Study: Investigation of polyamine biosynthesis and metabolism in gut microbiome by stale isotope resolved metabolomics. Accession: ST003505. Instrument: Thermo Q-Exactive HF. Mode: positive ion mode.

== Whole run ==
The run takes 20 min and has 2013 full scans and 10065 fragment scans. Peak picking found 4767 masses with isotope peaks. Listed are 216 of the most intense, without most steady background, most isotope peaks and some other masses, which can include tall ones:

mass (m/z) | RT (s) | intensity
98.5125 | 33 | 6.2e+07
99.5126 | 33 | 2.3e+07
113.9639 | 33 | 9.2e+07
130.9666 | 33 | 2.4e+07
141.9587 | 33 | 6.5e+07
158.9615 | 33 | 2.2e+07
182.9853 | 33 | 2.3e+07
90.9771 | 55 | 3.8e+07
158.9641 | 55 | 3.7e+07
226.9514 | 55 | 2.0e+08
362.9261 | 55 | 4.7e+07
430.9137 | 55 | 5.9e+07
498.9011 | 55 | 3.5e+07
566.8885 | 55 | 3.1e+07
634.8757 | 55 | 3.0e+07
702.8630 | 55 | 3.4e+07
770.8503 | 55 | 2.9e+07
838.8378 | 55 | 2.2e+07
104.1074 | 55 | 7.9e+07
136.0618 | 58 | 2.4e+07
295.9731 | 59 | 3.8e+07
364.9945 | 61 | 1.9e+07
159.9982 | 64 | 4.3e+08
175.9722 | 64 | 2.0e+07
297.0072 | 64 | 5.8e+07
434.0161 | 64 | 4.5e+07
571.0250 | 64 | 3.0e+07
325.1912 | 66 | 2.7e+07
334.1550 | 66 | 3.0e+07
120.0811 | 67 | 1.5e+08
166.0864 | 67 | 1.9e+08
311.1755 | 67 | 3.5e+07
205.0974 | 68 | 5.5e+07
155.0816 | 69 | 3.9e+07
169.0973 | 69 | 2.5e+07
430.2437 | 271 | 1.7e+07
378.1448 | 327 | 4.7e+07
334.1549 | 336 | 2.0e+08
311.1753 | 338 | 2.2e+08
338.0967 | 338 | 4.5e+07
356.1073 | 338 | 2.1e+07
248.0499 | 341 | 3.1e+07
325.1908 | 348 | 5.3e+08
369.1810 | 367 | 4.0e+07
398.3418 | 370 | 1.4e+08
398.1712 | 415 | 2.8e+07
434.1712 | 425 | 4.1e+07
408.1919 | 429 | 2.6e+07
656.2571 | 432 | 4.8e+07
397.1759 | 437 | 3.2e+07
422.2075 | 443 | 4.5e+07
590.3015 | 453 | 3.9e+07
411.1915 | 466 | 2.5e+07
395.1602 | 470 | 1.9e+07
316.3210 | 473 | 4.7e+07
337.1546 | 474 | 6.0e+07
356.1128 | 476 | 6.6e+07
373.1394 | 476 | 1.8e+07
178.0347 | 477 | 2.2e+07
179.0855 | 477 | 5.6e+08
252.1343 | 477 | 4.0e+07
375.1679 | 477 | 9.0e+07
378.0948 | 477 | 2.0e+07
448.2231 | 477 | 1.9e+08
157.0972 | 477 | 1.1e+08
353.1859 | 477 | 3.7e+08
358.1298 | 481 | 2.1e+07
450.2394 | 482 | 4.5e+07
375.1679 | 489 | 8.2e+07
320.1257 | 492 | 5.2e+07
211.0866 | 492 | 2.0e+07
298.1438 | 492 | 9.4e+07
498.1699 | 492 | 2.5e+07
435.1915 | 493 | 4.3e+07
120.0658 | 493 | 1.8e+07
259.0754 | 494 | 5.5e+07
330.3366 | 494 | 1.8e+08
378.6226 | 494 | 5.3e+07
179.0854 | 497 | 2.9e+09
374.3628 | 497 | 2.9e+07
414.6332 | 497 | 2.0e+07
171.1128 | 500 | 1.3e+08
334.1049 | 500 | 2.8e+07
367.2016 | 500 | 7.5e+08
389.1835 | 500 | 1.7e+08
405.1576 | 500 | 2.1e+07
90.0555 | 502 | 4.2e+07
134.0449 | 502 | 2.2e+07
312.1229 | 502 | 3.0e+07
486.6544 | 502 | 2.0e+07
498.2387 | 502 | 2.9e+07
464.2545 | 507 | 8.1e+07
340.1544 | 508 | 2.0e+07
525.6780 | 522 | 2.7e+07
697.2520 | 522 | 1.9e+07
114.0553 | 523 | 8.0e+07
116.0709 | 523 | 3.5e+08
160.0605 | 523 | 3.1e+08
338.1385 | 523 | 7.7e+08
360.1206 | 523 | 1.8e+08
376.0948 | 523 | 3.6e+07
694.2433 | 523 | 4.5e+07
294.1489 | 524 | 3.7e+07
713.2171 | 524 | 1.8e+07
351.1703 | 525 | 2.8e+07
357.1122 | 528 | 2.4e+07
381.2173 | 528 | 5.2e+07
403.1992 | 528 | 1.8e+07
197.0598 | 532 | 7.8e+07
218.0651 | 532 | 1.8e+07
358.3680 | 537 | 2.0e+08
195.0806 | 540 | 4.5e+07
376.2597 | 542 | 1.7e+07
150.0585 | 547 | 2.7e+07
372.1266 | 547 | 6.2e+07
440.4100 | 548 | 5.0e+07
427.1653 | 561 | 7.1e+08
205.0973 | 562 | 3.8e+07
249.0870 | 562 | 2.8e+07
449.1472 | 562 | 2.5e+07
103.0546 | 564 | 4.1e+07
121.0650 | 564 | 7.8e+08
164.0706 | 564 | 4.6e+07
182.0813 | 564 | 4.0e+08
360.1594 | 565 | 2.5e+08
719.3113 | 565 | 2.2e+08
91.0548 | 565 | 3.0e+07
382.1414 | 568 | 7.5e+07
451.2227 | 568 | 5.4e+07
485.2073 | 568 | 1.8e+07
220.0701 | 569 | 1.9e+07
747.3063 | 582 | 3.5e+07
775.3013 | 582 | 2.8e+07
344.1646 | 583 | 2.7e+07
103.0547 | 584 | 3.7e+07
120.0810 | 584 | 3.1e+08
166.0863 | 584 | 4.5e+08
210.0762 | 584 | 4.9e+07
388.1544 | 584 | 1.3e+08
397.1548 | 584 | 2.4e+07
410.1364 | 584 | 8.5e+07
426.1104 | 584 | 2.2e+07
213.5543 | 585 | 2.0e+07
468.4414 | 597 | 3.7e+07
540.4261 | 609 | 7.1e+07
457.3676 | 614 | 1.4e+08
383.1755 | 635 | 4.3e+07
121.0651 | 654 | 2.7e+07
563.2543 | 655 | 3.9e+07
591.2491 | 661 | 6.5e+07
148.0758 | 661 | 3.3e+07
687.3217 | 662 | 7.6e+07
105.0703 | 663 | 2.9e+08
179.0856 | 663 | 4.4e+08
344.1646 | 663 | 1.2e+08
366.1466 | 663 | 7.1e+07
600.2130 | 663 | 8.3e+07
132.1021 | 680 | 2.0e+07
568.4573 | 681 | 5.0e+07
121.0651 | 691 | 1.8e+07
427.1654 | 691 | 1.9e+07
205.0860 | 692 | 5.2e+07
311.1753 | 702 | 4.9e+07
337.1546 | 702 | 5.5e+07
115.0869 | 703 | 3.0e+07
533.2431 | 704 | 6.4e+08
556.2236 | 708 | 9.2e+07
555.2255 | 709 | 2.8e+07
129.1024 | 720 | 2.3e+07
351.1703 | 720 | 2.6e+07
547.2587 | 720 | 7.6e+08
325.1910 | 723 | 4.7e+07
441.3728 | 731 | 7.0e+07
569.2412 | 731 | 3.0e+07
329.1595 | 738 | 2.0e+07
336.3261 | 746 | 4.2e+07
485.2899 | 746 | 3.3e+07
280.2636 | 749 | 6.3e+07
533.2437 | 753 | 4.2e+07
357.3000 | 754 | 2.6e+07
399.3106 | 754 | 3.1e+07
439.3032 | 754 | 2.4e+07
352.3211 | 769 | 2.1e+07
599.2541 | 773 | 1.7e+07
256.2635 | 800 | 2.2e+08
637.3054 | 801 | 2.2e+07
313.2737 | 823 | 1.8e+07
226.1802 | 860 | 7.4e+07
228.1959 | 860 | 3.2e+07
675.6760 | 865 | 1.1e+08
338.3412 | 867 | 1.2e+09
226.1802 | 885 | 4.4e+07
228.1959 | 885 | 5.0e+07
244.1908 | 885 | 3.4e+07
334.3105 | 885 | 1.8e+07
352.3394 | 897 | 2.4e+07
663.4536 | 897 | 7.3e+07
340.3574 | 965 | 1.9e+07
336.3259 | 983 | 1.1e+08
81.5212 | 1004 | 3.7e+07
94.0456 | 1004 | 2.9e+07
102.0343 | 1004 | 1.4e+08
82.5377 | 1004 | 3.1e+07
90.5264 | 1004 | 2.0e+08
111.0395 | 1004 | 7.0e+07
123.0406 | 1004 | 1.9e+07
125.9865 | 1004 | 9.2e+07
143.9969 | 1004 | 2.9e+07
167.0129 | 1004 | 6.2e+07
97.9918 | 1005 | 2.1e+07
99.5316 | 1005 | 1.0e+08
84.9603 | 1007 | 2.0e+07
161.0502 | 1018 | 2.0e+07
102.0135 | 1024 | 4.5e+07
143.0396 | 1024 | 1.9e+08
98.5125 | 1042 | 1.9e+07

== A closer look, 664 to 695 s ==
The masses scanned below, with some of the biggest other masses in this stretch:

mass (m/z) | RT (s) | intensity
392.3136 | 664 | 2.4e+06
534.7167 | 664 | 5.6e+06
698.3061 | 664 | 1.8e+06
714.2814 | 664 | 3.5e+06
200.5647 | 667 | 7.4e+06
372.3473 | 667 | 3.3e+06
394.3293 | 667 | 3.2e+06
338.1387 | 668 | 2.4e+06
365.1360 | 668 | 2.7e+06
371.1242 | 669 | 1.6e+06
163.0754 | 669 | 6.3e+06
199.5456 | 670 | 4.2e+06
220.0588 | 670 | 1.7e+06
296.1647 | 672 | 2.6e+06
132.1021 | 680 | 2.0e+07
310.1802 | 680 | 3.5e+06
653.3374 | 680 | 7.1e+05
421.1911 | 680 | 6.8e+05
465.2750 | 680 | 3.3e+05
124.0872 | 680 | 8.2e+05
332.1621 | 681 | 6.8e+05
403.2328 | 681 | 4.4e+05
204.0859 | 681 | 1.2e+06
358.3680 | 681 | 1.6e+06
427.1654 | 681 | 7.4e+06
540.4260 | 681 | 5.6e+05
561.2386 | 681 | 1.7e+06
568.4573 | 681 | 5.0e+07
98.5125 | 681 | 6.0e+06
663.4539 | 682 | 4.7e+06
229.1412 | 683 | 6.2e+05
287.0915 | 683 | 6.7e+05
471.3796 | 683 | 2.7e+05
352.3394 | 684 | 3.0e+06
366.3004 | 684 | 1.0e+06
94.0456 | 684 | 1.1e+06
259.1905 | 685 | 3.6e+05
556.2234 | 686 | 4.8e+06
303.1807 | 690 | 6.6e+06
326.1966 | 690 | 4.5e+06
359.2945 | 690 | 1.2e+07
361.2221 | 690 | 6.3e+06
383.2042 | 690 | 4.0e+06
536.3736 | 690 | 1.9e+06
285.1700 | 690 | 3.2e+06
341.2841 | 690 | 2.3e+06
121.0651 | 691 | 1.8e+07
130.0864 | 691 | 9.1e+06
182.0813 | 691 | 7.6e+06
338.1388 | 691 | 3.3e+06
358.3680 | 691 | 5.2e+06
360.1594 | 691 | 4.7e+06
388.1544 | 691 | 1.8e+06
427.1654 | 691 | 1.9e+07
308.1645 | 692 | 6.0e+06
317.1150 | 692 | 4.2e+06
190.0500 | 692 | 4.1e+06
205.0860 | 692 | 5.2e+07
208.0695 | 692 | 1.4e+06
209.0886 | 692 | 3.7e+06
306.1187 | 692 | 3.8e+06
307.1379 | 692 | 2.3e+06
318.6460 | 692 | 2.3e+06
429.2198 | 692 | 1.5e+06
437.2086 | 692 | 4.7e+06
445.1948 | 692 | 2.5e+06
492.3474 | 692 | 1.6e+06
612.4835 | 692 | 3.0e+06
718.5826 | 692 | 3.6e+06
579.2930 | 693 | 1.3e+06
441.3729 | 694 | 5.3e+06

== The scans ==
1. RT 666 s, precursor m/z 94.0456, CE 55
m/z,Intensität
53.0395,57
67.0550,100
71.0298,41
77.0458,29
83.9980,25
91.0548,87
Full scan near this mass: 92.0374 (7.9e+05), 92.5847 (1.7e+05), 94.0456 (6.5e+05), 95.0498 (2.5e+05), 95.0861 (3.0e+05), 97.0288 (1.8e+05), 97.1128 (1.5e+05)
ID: Not annotated.

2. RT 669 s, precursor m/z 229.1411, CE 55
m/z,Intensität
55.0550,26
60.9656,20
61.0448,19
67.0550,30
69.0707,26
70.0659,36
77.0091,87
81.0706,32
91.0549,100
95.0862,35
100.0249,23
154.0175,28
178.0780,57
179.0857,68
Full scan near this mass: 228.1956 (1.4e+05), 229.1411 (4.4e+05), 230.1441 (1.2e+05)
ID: No confident match or formula.

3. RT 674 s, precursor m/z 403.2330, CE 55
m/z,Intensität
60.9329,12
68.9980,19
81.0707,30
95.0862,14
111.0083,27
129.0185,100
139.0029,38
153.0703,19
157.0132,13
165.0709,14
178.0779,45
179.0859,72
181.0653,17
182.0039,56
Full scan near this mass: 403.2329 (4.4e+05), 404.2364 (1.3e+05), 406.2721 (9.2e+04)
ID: Best ion formula, uncertain: C20H35O8+. Estimated probability 0.86. Class: Carboxylic acids and derivatives.
Candidates for C20H34O8 [M+H]+, with the chance of each: 2-hydroxy-2-(2-oxo-2-tetradecanoyloxyethyl)butanedioic acid, CCCCCCCCCCCCCC(=O)OC(=O)CC(O)(CC(=O)O)C(=O)O: 0.07; CCCCC(CCCC)(CCCC)C(=O)OC(=O)CC(O)(CC(=O)O)C(=O)O: 0.05; none of these: 0.88
Peak formulas, by exact mass: 181.0653: C13H9O+; 179.0859: C14H11+; 178.0779: C14H10+•; 165.0709: C13H9+; 157.0132: C6H5O5+; 153.0703: C12H9+; 129.0185: C5H5O4+; 111.0083: C5H3O3+; 95.0862: C7H11+; 81.0707: C6H9+; 68.9980: C3HO2+

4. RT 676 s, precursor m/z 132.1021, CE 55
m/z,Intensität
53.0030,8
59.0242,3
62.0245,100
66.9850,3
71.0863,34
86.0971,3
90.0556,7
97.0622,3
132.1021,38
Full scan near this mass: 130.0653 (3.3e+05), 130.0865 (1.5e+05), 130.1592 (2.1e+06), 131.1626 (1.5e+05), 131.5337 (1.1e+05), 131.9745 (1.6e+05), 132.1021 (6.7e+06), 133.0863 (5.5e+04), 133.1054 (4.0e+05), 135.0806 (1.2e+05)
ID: C6H14NO2+; most likely C6H13NO2 as [M+H]+. No structure assigned. Estimated probability 0.99.
Peak formulas, by exact mass: 132.1021: precursor; 90.0556: C3H8NO2+ loss of C3H6; 71.0863: C5H11+ loss of CH3NO2; 62.0245: CH4NO2+ loss of C5H10; 53.0030: C3HO+

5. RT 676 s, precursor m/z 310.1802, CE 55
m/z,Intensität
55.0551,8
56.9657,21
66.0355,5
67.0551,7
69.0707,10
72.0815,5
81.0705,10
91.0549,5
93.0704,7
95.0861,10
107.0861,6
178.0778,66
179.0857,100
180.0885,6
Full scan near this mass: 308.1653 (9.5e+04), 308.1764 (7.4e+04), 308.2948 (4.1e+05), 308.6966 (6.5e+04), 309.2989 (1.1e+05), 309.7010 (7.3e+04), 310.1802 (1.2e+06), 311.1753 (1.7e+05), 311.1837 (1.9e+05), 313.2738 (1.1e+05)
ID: Composition C20H24NO2+; not identified further. Estimated probability 0.96.
Peak formulas, by exact mass: 179.0857: C14H11+; 178.0778: C14H10+•; 107.0861: C8H11+; 95.0861: C7H11+; 93.0704: C7H9+; 91.0549: C7H7+; 81.0705: C6H9+; 69.0707: C5H9+; 67.0551: C5H7+; 55.0551: C4H7+

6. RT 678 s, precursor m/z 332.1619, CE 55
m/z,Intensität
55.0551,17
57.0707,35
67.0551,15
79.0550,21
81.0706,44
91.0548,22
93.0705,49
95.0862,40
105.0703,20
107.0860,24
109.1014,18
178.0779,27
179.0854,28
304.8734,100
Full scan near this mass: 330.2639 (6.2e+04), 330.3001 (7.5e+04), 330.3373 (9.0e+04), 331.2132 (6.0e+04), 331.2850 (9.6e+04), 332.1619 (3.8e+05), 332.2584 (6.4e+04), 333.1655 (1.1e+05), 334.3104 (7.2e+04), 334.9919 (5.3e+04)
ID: Composition C20H23NNaO2+; not identified further. Another ion of the same compound would help confirm this. Estimated probability 0.94.
Peak formulas, by exact mass: 179.0854: C14H11+; 178.0779: C14H10+•; 109.1014: C8H13+; 107.0860: C8H11+; 105.0703: C8H9+; 95.0862: C7H11+; 93.0705: C7H9+; 91.0548: C7H7+; 81.0706: C6H9+; 79.0550: C6H7+; 67.0551: C5H7+; 57.0707: C4H9+; 55.0551: C4H7+

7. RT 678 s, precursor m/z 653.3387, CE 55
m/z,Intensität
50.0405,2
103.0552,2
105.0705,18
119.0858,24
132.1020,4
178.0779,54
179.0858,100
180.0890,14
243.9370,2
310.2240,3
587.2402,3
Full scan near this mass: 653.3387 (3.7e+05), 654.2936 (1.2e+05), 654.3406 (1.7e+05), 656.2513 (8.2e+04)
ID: Fragments with one fitting formula: 119.0858 C9H11+, 105.0705 C8H9+.

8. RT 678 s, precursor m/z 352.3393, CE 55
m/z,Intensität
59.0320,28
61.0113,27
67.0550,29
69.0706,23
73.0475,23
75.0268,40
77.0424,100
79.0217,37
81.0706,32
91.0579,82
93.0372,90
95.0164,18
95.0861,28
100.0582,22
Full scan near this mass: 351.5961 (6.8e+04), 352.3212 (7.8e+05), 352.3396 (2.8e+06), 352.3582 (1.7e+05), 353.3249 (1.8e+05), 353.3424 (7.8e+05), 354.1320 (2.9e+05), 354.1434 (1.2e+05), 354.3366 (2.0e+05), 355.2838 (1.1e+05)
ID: Fragments with one fitting formula: 95.0861 C7H11+, 81.0706 C6H9+, 69.0706 C5H9+, 67.0550 C5H7+.

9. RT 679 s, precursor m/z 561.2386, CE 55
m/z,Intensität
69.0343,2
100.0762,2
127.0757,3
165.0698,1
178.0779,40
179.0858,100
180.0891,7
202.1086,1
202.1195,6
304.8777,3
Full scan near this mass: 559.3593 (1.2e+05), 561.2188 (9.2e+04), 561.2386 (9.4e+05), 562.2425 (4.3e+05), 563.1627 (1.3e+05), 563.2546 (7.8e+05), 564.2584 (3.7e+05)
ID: Unknown.

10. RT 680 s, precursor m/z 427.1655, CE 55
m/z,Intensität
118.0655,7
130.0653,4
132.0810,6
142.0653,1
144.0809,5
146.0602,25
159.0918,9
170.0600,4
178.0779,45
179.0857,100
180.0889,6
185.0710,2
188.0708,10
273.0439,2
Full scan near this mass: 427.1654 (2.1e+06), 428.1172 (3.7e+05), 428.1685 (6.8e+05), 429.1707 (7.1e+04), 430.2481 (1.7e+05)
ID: [M+H]+ of C26H22N2O4; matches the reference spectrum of O=C(NC(Cc1c[nH]c2ccccc12)C(=O)O)OCC1c2ccccc2-c2ccccc21.
Peak formulas, by exact mass: 188.0708: C11H10NO2+ (piece *C(Cc1c[nH]c2ccccc12)C(=O)O); 185.0710: C11H9N2O+; 179.0857: C14H11+ (piece *CC1c2ccccc2-c2ccccc21); 178.0779: C14H10+•; 170.0600: C11H8NO+; 159.0918: C10H11N2+ tryptophan immonium; 146.0602: C9H8NO+; 144.0809: C10H10N+; 142.0653: C10H8N+; 132.0810: C9H10N+ (piece *Cc1c[nH]c2ccccc12); 130.0653: C9H8N+ indolylmethyl (quinolinium); 118.0655: C8H8N+ (piece *c1c[nH]c2ccccc12)

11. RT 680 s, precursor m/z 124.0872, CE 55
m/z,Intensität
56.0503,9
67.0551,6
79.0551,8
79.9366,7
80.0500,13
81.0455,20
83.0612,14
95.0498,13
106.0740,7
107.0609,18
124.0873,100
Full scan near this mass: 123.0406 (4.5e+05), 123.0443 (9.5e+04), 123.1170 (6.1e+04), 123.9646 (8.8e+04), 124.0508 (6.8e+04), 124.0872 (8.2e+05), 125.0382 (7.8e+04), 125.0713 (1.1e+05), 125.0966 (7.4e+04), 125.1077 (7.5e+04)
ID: Composition C6H10N3+; not identified further. Estimated probability 1.00.
Peak formulas, by exact mass: 124.0873: precursor; 107.0609: C6H7N2+ loss of NH3; 83.0612: C4H7N2+ loss of C2H3N; 81.0455: C4H5N2+ loss of C2H5N; 80.0500: C5H6N+ loss of CH4N2; 67.0551: C5H7+ loss of CH3N3; 56.0503: C3H6N+ loss of C3H4N2

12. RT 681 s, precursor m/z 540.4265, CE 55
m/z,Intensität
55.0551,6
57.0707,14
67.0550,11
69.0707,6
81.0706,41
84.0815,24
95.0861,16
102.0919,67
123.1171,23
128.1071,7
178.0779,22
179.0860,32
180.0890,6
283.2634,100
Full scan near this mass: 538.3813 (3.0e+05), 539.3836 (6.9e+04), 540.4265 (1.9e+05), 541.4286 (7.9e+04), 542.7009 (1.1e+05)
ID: C31H58NO6+; most likely C31H57NO6 as [M+H]+. No structure assigned. Estimated probability 0.79.
Candidates for C31H57NO6 [M+H]+, with the chance of each: CCCCCCCCCCCCCCCC(=O)OCCN1C(C)(C)CC(OC(=O)CCC(=O)O)CC1(C)C (in silico): 0.18; none of these: 0.82
Peak formulas, by exact mass: 283.2634: C18H35O2+; 179.0860: C14H11+; 178.0779: C14H10+•; 128.1071: C7H14NO+; 123.1171: C9H15+; 102.0919: C5H12NO+; 95.0861: C7H11+; 84.0815: C5H10N+; 81.0706: C6H9+; 69.0707: C5H9+; 67.0550: C5H7+; 57.0707: C4H9+; 55.0551: C4H7+

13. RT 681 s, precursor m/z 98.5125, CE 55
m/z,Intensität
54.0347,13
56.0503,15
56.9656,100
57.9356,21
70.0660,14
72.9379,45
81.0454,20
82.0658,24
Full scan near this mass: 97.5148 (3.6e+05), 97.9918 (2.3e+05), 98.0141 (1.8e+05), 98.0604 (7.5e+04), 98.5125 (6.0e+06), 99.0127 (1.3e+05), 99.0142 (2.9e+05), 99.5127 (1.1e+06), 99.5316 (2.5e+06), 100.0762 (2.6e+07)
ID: Unassigned.

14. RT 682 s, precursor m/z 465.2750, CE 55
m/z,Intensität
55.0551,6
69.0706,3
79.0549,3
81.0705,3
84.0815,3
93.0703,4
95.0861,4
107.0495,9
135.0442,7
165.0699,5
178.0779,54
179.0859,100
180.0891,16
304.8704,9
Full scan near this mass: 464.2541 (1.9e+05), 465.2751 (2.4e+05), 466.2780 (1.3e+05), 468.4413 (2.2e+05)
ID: Best ion formula, uncertain: C28H37N2O4+. Estimated probability 0.74.
Peak formulas, by exact mass: 179.0859: C14H11+; 178.0779: C14H10+•; 165.0699: C13H9+; 135.0442: C8H7O2+; 107.0495: C7H7O+; 95.0861: C7H11+; 55.0551: C4H7+

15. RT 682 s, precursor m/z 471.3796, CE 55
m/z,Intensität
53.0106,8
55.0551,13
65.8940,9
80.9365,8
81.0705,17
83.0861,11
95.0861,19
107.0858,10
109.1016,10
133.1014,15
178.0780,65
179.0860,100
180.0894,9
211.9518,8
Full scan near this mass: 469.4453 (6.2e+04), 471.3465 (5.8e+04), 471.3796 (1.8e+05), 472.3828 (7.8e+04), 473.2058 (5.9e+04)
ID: Fragments with one fitting formula: 133.1014 C10H13+, 109.1016 C8H13+, 107.0858 C8H11+, 95.0861 C7H11+, 83.0861 C6H11+, 81.0705 C6H9+.

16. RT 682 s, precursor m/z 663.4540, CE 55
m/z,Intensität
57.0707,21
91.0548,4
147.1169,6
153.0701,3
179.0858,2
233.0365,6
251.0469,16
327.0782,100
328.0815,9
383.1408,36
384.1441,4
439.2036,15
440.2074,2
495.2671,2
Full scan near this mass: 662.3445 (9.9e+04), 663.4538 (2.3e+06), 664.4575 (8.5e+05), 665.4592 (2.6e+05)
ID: C42H64O4P+; most likely C42H63O4P as [M+H]+. No structure assigned.

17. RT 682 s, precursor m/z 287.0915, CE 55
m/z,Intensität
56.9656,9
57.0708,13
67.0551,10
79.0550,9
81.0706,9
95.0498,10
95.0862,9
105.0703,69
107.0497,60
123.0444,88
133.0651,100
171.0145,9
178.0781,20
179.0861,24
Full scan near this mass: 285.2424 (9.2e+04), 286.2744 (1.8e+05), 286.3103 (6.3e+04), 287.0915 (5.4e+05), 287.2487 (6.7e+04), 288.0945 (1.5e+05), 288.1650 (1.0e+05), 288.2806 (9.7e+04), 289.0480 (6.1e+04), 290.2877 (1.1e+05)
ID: C16H15O5+; most likely C16H14O5 as [M+H]+. No structure assigned. Estimated probability 0.90.
Candidates for C16H14O5 [M+H]+, with the chance of each: 4-(3,4-dihydroxyphenyl)-3-(4-hydroxyphenyl)oxolan-2-one, O=C1OCC(c2ccc(O)c(O)c2)C1c1ccc(O)cc1: 0.10; none of these: 0.90
Peak formulas, by exact mass: 179.0861: C14H11+; 178.0781: C14H10+•; 133.0651: C9H9O+; 123.0444: C7H7O2+; 107.0497: C7H7O+; 105.0703: C8H9+; 95.0498: C6H7O+; 81.0706: C6H9+; 79.0550: C6H7+; 67.0551: C5H7+; 57.0708: C4H9+

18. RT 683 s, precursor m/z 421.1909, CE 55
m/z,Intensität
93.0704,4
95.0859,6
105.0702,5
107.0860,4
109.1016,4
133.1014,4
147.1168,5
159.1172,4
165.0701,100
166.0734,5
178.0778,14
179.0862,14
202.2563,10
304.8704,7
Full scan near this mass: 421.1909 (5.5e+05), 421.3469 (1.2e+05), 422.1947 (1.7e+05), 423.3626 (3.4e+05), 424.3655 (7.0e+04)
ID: Best ion formula, uncertain: C28H25N2O2+. Estimated probability 0.51.
Peak formulas, by exact mass: 179.0862: C14H11+; 178.0778: C14H10+•; 165.0701: C13H9+; 147.1168: C11H15+; 109.1016: C8H13+; 105.0702: C8H9+; 95.0859: C7H11+; 93.0704: C7H9+

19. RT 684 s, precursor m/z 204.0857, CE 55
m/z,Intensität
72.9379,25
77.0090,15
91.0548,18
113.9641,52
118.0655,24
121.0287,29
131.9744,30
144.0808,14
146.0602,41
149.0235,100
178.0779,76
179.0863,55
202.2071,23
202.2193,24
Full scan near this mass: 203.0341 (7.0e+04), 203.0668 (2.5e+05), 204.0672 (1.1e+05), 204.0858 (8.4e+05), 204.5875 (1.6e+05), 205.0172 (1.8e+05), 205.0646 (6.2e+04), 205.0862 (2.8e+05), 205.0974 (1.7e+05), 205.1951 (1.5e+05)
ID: Fragments with one fitting formula: 118.0655 C8H8N+, 91.0548 C7H7+.

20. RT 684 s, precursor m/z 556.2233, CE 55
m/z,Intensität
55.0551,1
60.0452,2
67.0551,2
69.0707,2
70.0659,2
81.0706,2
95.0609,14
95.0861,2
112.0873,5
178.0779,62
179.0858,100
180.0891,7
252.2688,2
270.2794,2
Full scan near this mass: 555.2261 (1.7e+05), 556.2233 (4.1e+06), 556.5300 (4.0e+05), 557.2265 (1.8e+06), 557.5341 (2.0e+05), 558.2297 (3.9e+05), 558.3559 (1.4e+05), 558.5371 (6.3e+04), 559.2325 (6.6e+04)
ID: Fragments with one fitting formula: 112.0873 C5H10N3+, 95.0609 C5H7N2+.

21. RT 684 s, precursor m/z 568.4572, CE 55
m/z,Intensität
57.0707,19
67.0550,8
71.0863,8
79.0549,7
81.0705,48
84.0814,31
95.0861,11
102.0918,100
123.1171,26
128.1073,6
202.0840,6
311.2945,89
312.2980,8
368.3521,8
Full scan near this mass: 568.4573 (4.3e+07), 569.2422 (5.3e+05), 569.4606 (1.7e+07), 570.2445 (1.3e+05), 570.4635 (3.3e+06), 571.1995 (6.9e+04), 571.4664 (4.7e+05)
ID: C33H62NO6+; most likely C33H61NO6 as [M+H]+. No structure assigned. Estimated probability 0.75.
Candidates for C33H61NO6 [M+H]+, with the chance of each: CCCCCCCCCCCCCCCCCC(=O)OCCN1C(C)(C)CC(OC(=O)CCC(=O)O)CC1(C)C (in silico): 0.13; none of these: 0.87
Peak formulas, by exact mass: 128.1073: C7H14NO+; 123.1171: C9H15+; 102.0918: C5H12NO+; 95.0861: C7H11+; 84.0814: C5H10N+; 81.0705: C6H9+; 79.0549: C6H7+; 71.0863: C5H11+; 67.0550: C5H7+; 57.0707: C4H9+

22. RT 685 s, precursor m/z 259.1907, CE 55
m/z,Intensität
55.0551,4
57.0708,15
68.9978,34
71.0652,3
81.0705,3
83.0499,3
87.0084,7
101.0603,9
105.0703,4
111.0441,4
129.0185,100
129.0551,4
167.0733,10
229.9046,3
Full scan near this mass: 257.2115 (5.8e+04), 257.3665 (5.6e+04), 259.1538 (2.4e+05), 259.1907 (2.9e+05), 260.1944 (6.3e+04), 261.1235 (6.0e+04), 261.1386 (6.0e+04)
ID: C14H27O4+; most likely C14H26O4 as [M+H]+. No structure assigned.

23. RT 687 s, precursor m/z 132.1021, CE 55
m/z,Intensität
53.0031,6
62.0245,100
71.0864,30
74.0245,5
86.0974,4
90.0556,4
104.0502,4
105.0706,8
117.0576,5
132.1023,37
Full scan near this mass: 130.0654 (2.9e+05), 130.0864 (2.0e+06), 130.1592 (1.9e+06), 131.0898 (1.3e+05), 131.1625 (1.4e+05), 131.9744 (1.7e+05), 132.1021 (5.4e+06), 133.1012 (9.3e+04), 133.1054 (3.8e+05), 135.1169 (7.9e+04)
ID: C6H14NO2+; most likely C6H13NO2 as [M+H]+. No structure assigned. Estimated probability 0.98.
Peak formulas, by exact mass: 132.1023: precursor; 90.0556: C3H8NO2+ loss of C3H6; 86.0974: C5H12N+ loss of CH2O2; 74.0245: C2H4NO2+ loss of C4H10; 71.0864: C5H11+ loss of CH3NO2; 62.0245: CH4NO2+ loss of C5H10; 53.0031: C3HO+

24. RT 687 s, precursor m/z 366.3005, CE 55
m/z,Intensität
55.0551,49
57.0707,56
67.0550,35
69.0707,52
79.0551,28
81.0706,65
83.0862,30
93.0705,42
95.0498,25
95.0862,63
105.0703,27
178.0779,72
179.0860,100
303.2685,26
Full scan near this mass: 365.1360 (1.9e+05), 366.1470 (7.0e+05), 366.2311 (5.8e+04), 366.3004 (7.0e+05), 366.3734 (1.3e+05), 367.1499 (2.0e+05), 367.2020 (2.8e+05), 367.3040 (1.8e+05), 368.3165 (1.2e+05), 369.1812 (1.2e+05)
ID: Composition C22H40NO3+; not identified further. Estimated probability 0.99. The spectrum may be mixed.
Peak formulas, by exact mass: 105.0703: C8H9+; 95.0862: C7H11+; 95.0498: C6H7O+; 93.0705: C7H9+; 83.0862: C6H11+; 81.0706: C6H9+; 79.0551: C6H7+; 69.0707: C5H9+; 67.0550: C5H7+; 57.0707: C4H9+; 55.0551: C4H7+

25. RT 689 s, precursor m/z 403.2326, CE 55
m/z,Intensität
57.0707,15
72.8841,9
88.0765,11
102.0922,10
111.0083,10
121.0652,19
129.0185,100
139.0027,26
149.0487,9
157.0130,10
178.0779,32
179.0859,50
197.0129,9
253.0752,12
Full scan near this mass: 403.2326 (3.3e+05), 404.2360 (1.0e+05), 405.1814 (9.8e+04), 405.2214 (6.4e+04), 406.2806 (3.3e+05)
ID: Composition C20H35O8+; not identified further. Estimated probability 0.94.
Peak formulas, by exact mass: 179.0859: C14H11+; 178.0779: C14H10+•; 157.0130: C6H5O5+; 129.0185: C5H5O4+; 121.0652: C8H9O+; 111.0083: C5H3O3+; 57.0707: C4H9+

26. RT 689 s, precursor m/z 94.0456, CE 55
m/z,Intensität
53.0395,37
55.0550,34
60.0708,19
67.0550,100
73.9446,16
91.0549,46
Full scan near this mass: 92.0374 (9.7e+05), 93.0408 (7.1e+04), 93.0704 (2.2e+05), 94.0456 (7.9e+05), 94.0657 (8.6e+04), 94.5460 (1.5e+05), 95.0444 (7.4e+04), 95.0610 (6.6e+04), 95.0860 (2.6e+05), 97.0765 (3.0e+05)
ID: Unknown.

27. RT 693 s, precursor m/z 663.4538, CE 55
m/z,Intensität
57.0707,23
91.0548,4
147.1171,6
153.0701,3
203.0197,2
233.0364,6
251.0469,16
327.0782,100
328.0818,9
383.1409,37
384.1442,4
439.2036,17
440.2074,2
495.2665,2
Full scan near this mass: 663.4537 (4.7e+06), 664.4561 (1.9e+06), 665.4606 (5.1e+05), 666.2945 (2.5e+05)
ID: C42H64O4P+; most likely C42H63O4P as [M+H]+. No structure assigned.

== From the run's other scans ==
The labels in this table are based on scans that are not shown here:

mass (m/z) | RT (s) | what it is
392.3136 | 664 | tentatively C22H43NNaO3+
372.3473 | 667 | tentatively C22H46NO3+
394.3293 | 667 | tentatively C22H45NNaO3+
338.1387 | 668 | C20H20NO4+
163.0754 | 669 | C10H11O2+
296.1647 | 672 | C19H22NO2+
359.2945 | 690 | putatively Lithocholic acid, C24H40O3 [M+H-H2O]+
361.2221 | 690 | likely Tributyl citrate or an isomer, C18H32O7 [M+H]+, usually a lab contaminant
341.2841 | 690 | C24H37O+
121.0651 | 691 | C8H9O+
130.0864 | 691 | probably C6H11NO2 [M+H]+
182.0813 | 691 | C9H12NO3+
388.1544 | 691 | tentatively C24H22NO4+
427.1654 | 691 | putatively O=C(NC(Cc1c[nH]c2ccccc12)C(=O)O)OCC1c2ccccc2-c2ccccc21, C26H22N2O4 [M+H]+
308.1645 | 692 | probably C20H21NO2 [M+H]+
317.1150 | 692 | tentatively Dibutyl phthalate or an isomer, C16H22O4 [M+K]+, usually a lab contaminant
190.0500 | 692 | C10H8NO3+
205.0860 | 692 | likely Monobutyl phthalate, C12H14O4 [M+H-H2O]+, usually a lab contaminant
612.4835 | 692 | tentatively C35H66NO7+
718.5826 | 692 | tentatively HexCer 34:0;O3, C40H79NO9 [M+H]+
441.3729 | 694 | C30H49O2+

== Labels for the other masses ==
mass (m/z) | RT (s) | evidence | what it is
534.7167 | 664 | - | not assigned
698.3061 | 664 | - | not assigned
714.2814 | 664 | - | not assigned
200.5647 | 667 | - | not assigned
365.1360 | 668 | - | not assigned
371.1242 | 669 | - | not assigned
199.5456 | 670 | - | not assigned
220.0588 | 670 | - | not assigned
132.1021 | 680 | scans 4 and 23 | probably C6H13NO2 [M+H]+
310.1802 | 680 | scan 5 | C20H24NO2+
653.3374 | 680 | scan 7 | not assigned
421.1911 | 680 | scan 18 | tentatively C28H25N2O2+
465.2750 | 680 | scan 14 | tentatively C28H37N2O4+
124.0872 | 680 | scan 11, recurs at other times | C6H10N3+ (perhaps background, or a peak's tail)
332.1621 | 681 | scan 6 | probably C20H23NNaO2+
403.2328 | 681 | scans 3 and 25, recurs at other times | tentatively C20H35O8+ (perhaps background, or a peak's tail)
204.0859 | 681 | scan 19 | not assigned
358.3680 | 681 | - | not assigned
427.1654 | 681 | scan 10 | putatively O=C(NC(Cc1c[nH]c2ccccc12)C(=O)O)OCC1c2ccccc2-c2ccccc21, C26H22N2O4 [M+H]+
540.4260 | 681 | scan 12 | probably C31H57NO6 [M+H]+
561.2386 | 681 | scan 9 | not assigned
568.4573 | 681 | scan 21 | probably C33H61NO6 [M+H]+
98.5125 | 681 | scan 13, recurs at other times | not assigned (perhaps background, or a peak's tail)
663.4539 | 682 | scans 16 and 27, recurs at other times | probably C42H63O4P [M+H]+ (perhaps background, or a peak's tail)
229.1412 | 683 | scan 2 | not assigned
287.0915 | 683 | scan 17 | probably C16H14O5 [M+H]+
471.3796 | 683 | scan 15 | not assigned
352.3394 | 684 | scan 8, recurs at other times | not assigned (perhaps background, or a peak's tail)
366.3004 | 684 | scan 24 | C22H40NO3+ (the spectrum may be mixed)
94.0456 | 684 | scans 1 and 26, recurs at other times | not assigned (perhaps background, or a peak's tail)
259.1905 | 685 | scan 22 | probably C14H26O4 [M+H]+
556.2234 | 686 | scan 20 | not assigned
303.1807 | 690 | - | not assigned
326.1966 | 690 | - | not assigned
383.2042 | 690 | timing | probably [M+Na]+ of the molecule that gives 361.2221 (likely Tributyl citrate or an isomer), usually a lab contaminant
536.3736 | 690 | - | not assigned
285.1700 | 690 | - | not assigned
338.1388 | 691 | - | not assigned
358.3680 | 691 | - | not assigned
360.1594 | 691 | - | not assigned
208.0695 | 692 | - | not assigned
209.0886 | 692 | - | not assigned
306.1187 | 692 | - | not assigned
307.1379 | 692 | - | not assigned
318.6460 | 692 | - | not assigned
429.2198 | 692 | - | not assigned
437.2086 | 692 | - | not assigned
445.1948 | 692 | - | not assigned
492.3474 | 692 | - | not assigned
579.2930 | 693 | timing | probably [2M+Na]+ of the molecule that gives 317.1150 (tentatively Dibutyl phthalate or an isomer), usually a lab contaminant

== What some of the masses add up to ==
- At 690 s, 2 masses probably come from one molecule, likely Tributyl citrate or an isomer (C18H32O7), usually a lab contaminant: 361.2221 [M+H]+ and 383.2042 [M+Na]+.
- At 692 s, 2 masses probably come from one molecule, tentatively Dibutyl phthalate or an isomer (C16H22O4), usually a lab contaminant: 317.1150 [M+K]+ and 579.2930 [2M+Na]+.